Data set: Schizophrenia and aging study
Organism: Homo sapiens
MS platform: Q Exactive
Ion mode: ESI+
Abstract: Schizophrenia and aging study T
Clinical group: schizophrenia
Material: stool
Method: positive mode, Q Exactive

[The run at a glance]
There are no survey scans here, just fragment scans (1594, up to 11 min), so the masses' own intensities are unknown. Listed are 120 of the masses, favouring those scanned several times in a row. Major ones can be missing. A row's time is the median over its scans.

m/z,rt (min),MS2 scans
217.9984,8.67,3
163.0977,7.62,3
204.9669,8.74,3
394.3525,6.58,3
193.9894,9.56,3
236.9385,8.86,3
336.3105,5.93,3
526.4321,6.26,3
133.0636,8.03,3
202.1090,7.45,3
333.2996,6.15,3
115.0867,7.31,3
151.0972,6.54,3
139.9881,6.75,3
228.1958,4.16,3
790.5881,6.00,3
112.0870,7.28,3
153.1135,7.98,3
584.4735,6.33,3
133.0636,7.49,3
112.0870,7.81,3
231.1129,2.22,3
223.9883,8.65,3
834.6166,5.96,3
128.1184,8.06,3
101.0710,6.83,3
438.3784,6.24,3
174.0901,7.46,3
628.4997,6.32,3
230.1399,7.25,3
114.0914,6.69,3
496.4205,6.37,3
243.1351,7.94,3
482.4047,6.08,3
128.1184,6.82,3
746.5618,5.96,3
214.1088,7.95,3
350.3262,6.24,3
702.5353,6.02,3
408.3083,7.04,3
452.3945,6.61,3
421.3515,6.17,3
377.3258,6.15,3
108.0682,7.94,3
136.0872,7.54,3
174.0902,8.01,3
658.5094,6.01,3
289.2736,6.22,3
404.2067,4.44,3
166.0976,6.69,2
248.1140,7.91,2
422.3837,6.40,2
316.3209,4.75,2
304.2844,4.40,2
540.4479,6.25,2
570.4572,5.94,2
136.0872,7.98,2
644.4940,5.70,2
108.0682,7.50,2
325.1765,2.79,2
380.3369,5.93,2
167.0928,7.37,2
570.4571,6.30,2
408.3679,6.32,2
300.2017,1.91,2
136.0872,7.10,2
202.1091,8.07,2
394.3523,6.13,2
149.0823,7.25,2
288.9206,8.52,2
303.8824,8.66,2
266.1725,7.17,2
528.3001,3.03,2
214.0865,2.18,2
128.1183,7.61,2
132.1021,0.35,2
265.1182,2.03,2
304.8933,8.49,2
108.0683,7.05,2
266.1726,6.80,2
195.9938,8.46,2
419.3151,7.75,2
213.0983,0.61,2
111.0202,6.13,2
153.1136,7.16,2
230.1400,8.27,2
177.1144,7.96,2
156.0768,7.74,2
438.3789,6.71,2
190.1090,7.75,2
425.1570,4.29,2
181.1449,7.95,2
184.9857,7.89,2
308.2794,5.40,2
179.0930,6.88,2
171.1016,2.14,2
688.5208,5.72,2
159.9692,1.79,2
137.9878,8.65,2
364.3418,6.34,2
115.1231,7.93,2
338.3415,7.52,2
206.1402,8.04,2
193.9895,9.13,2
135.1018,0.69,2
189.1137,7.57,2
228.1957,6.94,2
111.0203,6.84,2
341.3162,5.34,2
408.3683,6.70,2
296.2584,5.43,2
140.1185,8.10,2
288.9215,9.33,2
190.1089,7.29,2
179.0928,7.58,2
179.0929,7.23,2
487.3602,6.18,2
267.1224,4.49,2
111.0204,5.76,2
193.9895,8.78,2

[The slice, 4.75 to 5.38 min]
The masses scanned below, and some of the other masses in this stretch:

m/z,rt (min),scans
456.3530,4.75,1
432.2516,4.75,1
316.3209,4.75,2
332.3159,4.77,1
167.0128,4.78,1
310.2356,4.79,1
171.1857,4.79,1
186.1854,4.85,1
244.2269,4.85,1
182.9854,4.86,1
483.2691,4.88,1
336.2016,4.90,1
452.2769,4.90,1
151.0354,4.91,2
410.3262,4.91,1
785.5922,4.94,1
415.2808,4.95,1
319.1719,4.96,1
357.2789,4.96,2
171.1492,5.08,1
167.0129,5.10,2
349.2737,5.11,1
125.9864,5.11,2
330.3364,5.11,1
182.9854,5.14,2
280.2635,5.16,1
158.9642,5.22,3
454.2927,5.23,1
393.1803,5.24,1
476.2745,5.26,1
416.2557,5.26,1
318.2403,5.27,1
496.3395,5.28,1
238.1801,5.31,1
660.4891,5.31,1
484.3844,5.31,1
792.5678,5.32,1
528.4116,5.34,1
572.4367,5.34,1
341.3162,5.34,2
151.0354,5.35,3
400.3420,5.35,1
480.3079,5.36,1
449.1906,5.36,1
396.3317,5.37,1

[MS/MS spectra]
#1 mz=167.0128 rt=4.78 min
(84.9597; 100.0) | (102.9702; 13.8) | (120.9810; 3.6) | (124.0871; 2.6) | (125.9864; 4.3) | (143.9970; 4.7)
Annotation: Likely inorganic or metal-containing ion.

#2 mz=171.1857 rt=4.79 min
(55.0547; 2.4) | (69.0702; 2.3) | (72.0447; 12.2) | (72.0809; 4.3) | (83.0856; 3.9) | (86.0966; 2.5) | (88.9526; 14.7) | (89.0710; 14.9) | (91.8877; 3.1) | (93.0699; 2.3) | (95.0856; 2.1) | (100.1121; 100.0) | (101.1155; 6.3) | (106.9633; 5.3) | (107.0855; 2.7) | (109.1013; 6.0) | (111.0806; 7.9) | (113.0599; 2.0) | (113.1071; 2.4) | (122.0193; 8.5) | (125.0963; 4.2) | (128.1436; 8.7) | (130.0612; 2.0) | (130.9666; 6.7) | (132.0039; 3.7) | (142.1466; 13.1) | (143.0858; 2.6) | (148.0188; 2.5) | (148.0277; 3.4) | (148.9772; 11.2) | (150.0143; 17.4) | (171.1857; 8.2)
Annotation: C10H23N2+; most likely C10H22N2 as [M+H]+. No structure assigned.
Peak assignments:
171.1857 precursor
128.1436 C8H18N+ loss of C2H5N
100.1121 C6H14N+ loss of C4H9N
72.0809 C4H10N+ loss of C6H13N

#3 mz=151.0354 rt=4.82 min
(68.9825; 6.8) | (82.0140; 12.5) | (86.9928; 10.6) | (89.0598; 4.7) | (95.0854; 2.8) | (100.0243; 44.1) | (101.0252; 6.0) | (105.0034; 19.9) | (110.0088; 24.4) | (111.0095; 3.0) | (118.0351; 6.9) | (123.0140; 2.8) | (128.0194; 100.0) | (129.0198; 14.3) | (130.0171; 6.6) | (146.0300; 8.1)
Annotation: Likely magnesium adduct ion: MgC5H7N2O2+.

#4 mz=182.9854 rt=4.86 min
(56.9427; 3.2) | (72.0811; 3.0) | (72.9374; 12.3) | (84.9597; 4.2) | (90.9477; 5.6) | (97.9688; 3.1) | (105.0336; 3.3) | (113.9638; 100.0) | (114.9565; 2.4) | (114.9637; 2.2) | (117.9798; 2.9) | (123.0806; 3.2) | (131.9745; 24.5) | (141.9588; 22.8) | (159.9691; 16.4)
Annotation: Likely inorganic or metal-containing ion.

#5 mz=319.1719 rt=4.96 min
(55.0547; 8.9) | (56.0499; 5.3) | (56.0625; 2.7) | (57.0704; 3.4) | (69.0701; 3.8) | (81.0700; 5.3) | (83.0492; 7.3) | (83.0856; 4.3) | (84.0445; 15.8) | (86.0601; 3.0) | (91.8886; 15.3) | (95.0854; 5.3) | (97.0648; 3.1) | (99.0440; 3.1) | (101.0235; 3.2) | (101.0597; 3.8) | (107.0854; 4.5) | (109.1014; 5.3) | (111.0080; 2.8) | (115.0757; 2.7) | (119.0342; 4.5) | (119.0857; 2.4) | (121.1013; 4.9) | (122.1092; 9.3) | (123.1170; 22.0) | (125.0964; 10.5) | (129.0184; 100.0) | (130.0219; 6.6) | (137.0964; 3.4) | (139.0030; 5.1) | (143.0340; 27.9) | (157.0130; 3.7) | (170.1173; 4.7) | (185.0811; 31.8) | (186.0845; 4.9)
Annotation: Small ions: 125.0964 C8H13O+, 123.1170 C9H15+, 109.1014 C8H13+, 95.0854 C7H11+, 84.0445 C4H6NO+, 83.0492 C5H7O+, 81.0700 C6H9+, 56.0499 C3H6N+, 55.0547 C4H7+. Commonly read as 84.0445 (glutamate or glutamine fragment), though other structures fit. No confident formula. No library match.

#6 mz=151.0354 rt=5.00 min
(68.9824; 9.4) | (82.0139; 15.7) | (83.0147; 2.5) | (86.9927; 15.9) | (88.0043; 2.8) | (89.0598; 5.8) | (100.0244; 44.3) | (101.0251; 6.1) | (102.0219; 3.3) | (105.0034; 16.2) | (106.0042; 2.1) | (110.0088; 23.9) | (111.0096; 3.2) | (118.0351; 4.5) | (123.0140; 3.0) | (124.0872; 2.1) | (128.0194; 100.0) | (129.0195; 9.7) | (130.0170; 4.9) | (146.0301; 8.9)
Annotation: Likely magnesium adduct ion: MgC5H7N2O2+.

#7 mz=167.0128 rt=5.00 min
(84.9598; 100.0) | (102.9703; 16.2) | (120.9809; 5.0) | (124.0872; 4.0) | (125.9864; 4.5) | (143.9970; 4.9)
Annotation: Likely inorganic or metal-containing ion.

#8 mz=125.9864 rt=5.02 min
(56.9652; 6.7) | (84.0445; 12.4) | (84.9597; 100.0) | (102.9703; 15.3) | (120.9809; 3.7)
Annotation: Likely calcium adduct ion: CaC3H4NO2+.

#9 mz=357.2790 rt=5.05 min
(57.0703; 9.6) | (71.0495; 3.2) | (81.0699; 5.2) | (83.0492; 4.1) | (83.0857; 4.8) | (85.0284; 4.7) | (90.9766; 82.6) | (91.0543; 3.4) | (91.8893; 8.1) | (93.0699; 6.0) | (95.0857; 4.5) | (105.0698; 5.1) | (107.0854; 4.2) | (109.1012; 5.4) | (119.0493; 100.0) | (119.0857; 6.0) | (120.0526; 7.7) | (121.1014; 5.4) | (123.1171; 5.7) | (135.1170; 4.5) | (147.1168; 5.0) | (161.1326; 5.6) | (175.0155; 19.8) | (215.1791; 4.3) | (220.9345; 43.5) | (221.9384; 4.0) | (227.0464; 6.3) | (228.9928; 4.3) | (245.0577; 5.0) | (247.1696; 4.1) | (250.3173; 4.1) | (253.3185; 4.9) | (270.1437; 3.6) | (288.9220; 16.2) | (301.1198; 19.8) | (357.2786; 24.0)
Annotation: Tentative composition C24H37O2+. Much of the strong signal is not assigned to this ion.

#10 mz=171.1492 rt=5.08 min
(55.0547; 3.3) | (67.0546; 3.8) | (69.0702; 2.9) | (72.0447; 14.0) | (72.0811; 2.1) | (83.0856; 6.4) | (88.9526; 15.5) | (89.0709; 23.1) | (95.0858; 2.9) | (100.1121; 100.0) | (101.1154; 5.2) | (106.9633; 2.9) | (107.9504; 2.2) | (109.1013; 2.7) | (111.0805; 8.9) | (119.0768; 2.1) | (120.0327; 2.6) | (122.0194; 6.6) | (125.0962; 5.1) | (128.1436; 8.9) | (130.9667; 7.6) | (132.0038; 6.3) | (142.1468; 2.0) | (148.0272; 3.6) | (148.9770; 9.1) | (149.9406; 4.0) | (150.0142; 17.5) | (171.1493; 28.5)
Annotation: C9H19N2O+; most likely C9H18N2O as [M+H]+. No structure assigned.
Peak assignments:
171.1493 precursor
128.1436 C8H18N+ loss of HNCO
125.0962 C8H13O+ loss of CH6N2
111.0805 C7H11O+ loss of C2H8N2
100.1121 C6H14N+ loss of C3H5NO
89.0709 C3H9N2O+ loss of C6H10
83.0856 C6H11+ loss of C3H8N2O
72.0447 C3H6NO+ loss of C6H13N

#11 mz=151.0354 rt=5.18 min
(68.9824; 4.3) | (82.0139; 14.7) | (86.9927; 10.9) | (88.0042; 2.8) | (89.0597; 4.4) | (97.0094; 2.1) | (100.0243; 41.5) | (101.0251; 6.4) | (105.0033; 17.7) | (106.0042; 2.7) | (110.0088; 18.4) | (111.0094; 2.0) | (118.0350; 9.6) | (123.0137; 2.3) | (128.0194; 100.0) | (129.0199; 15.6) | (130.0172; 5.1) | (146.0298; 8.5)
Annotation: Likely magnesium adduct ion: MgC5H7N2O2+.

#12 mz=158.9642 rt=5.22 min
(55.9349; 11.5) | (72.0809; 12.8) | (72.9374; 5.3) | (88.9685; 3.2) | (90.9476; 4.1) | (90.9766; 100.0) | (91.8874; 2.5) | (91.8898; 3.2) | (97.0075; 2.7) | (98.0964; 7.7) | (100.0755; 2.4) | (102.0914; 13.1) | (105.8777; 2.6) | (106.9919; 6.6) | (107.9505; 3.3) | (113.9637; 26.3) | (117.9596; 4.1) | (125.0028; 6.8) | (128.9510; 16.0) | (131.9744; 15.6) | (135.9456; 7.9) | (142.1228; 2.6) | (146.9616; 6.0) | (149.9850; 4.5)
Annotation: Likely salt cluster ion.

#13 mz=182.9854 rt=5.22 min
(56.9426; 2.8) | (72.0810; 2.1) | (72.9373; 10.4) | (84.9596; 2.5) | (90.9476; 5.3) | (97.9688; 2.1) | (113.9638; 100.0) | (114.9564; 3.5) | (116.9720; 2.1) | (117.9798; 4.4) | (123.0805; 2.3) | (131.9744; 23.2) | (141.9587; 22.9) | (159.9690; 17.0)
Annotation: Likely inorganic or metal-containing ion.

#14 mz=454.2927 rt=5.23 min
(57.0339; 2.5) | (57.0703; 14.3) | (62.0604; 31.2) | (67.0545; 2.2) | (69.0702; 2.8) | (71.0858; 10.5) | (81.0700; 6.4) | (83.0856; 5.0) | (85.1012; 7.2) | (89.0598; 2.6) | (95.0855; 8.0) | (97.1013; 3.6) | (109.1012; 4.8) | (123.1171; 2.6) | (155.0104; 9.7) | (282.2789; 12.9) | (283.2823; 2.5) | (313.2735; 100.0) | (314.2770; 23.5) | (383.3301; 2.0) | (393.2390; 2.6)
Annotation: lysophosphatidylethanolamine; LPE 16:0; C21H44NO7P; [M+H]+. Branching and the place of the chain on the backbone are not determined.
Peak assignments:
313.2735 C19H37O3+ loss of C2H8NO4P
282.2789 C18H36NO+ loss of C3H9O6P
155.0104 C3H8O5P+
109.1012 C8H13+
95.0855 C7H11+
85.1012 C6H13+
83.0856 C6H11+
81.0700 C6H9+
71.0858 C5H11+
62.0604 C2H8NO+
57.0703 C4H9+

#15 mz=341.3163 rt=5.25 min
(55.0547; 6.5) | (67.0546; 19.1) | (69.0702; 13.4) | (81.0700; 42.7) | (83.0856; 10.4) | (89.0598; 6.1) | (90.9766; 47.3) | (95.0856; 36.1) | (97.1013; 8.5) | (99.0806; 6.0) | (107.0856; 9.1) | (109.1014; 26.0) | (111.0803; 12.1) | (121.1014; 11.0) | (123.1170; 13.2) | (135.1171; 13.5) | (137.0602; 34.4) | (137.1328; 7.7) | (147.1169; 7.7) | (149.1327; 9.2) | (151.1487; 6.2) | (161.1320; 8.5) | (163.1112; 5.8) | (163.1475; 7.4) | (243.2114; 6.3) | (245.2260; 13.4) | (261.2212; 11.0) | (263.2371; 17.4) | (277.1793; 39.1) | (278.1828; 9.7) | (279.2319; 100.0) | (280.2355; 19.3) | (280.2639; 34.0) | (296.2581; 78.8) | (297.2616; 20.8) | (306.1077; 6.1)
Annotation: Tentative composition C20H41N2O2+. A better scan would help confirm this.
Candidates for C20H40N2O2 [M+H]+, with the chance of each:
0.27 CC(C)CCC(CC(=O)NCCCN(C)C)C1CCOC(C)(C)C1
0.03 CC(C)CCC1(CC(=O)NCCCN(C)C)CCOC(C(C)C)C1
0.70 not listed
Peak assignments:
296.2581 C18H34NO2+ loss of C2H7N
280.2639 C18H34NO+ loss of C2H7NO
263.2371 C18H31O+
245.2260 C18H29+
163.1475 C12H19+
163.1112 C11H15O+
161.1320 C12H17+
151.1487 C11H19+ loss of C9H22N2O2
149.1327 C11H17+
147.1169 C11H15+
137.1328 C10H17+
137.0602 C8H9O2+
135.1171 C10H15+
123.1170 C9H15+
121.1014 C9H13+
111.0803 C7H11O+
109.1014 C8H13+
107.0856 C8H11+
99.0806 C6H11O+
97.1013 C7H13+
95.0856 C7H11+
83.0856 C6H11+
81.0700 C6H9+
69.0702 C5H9+
67.0546 C5H7+
55.0547 C4H7+

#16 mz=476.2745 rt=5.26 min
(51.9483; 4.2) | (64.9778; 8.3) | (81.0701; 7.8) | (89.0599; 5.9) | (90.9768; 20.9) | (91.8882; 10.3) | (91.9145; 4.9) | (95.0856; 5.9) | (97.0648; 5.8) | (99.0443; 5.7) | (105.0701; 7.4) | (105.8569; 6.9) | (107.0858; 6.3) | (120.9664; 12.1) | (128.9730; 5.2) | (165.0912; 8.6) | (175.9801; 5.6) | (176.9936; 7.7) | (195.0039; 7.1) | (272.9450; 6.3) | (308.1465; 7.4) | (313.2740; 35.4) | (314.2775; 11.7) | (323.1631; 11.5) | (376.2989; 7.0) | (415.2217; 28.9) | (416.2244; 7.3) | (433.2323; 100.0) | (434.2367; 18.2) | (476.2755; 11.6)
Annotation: Comes out with scan 14, and the two masses fit one molecule, C21H44NO7P, as [M+H]+ there and [M+Na]+ here. A weak lead: LPE 16:0, C21H44NO7P, [M+Na]+.
Peak assignments:
476.2755 precursor
433.2323 C19H39NaO7P+ loss of C2H5N
415.2217 C19H37NaO6P+ loss of C2H7NO
323.1631 C14H28O6P+ loss of C7H16NNaO
313.2740 C19H37O3+ loss of C2H7NNaO4P
195.0039 C3H9NaO6P+
165.0912 C10H13O2+
128.9730 C4H2O3P+
107.0858 C8H11+
105.0701 C8H9+
99.0443 C5H7O2+
97.0648 C6H9O+
95.0856 C7H11+
89.0599 C4H9O2+
81.0701 C6H9+

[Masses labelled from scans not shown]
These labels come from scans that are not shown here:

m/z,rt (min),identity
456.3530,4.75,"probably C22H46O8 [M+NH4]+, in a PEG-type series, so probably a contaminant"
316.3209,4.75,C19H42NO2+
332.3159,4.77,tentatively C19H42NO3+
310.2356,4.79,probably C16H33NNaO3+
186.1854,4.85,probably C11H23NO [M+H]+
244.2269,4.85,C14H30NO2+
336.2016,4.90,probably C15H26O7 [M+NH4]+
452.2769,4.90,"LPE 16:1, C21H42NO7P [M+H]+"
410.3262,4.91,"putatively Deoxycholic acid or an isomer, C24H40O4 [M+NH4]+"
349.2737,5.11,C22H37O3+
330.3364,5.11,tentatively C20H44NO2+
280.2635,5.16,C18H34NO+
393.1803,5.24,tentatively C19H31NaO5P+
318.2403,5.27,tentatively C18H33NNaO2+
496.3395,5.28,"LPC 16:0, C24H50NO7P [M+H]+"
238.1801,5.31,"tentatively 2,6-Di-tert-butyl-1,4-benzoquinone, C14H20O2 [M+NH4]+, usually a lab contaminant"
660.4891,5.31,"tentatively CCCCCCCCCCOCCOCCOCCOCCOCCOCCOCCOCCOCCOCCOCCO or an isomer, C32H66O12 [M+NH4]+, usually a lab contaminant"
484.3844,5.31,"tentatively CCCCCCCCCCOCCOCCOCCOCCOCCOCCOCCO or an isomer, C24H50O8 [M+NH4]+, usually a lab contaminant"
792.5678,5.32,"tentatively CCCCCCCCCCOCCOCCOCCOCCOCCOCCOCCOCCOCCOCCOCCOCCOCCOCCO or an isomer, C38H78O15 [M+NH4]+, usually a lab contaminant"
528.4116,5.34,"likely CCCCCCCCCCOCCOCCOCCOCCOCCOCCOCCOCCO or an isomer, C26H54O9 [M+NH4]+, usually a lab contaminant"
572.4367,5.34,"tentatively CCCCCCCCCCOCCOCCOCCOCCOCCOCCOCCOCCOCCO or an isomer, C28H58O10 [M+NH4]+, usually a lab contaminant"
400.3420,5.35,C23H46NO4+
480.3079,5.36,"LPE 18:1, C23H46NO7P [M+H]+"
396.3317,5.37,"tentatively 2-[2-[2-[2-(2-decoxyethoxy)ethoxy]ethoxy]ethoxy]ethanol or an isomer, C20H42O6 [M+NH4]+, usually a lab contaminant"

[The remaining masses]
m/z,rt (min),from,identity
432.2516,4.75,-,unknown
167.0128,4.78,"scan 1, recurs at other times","probably an inorganic or metal-containing ion (perhaps background, or a peak's tail)"
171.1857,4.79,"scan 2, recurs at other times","probably C10H22N2 [M+H]+ (perhaps background, or a peak's tail)"
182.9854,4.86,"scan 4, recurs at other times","probably an inorganic or metal-containing ion (perhaps background, or a peak's tail)"
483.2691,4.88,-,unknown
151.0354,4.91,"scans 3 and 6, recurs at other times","probably a magnesium adduct ion (perhaps background, or a peak's tail)"
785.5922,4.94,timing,probably [2M+H]+ of the molecule that gives 410.3262 (putatively Deoxycholic acid or an isomer)
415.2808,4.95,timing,probably [M+Na]+ of the molecule that gives 410.3262 (putatively Deoxycholic acid or an isomer)
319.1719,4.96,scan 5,unknown
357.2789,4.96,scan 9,tentatively C24H37O2+ (the spectrum may be mixed)
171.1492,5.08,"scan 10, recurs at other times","probably C9H18N2O [M+H]+ (perhaps background, or a peak's tail)"
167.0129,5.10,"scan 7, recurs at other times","probably an inorganic or metal-containing ion (perhaps background, or a peak's tail)"
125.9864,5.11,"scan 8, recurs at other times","probably a calcium adduct ion (perhaps background, or a peak's tail)"
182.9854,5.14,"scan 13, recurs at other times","probably an inorganic or metal-containing ion (perhaps background, or a peak's tail)"
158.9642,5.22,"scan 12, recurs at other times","probably a salt cluster ion (perhaps background, or a peak's tail)"
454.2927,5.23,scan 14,"LPE 16:0, C21H44NO7P [M+H]+"
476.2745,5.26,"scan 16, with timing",probably [M+Na]+ of the molecule that gives 454.2927 (LPE 16:0)
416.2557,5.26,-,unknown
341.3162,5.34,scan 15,tentatively C20H41N2O2+
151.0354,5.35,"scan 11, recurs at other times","probably a magnesium adduct ion (perhaps background, or a peak's tail)"
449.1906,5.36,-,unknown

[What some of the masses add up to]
- At 4.91 min, 3 masses probably come from one molecule, putatively Deoxycholic acid or an isomer (C24H40O4): 410.3262 [M+NH4]+, 415.2808 [M+Na]+ and 785.5922 [2M+H]+.
- At 5.23 min, 2 masses probably come from one molecule, LPE 16:0 (C21H44NO7P): 454.2927 [M+H]+ and 476.2745 [M+Na]+.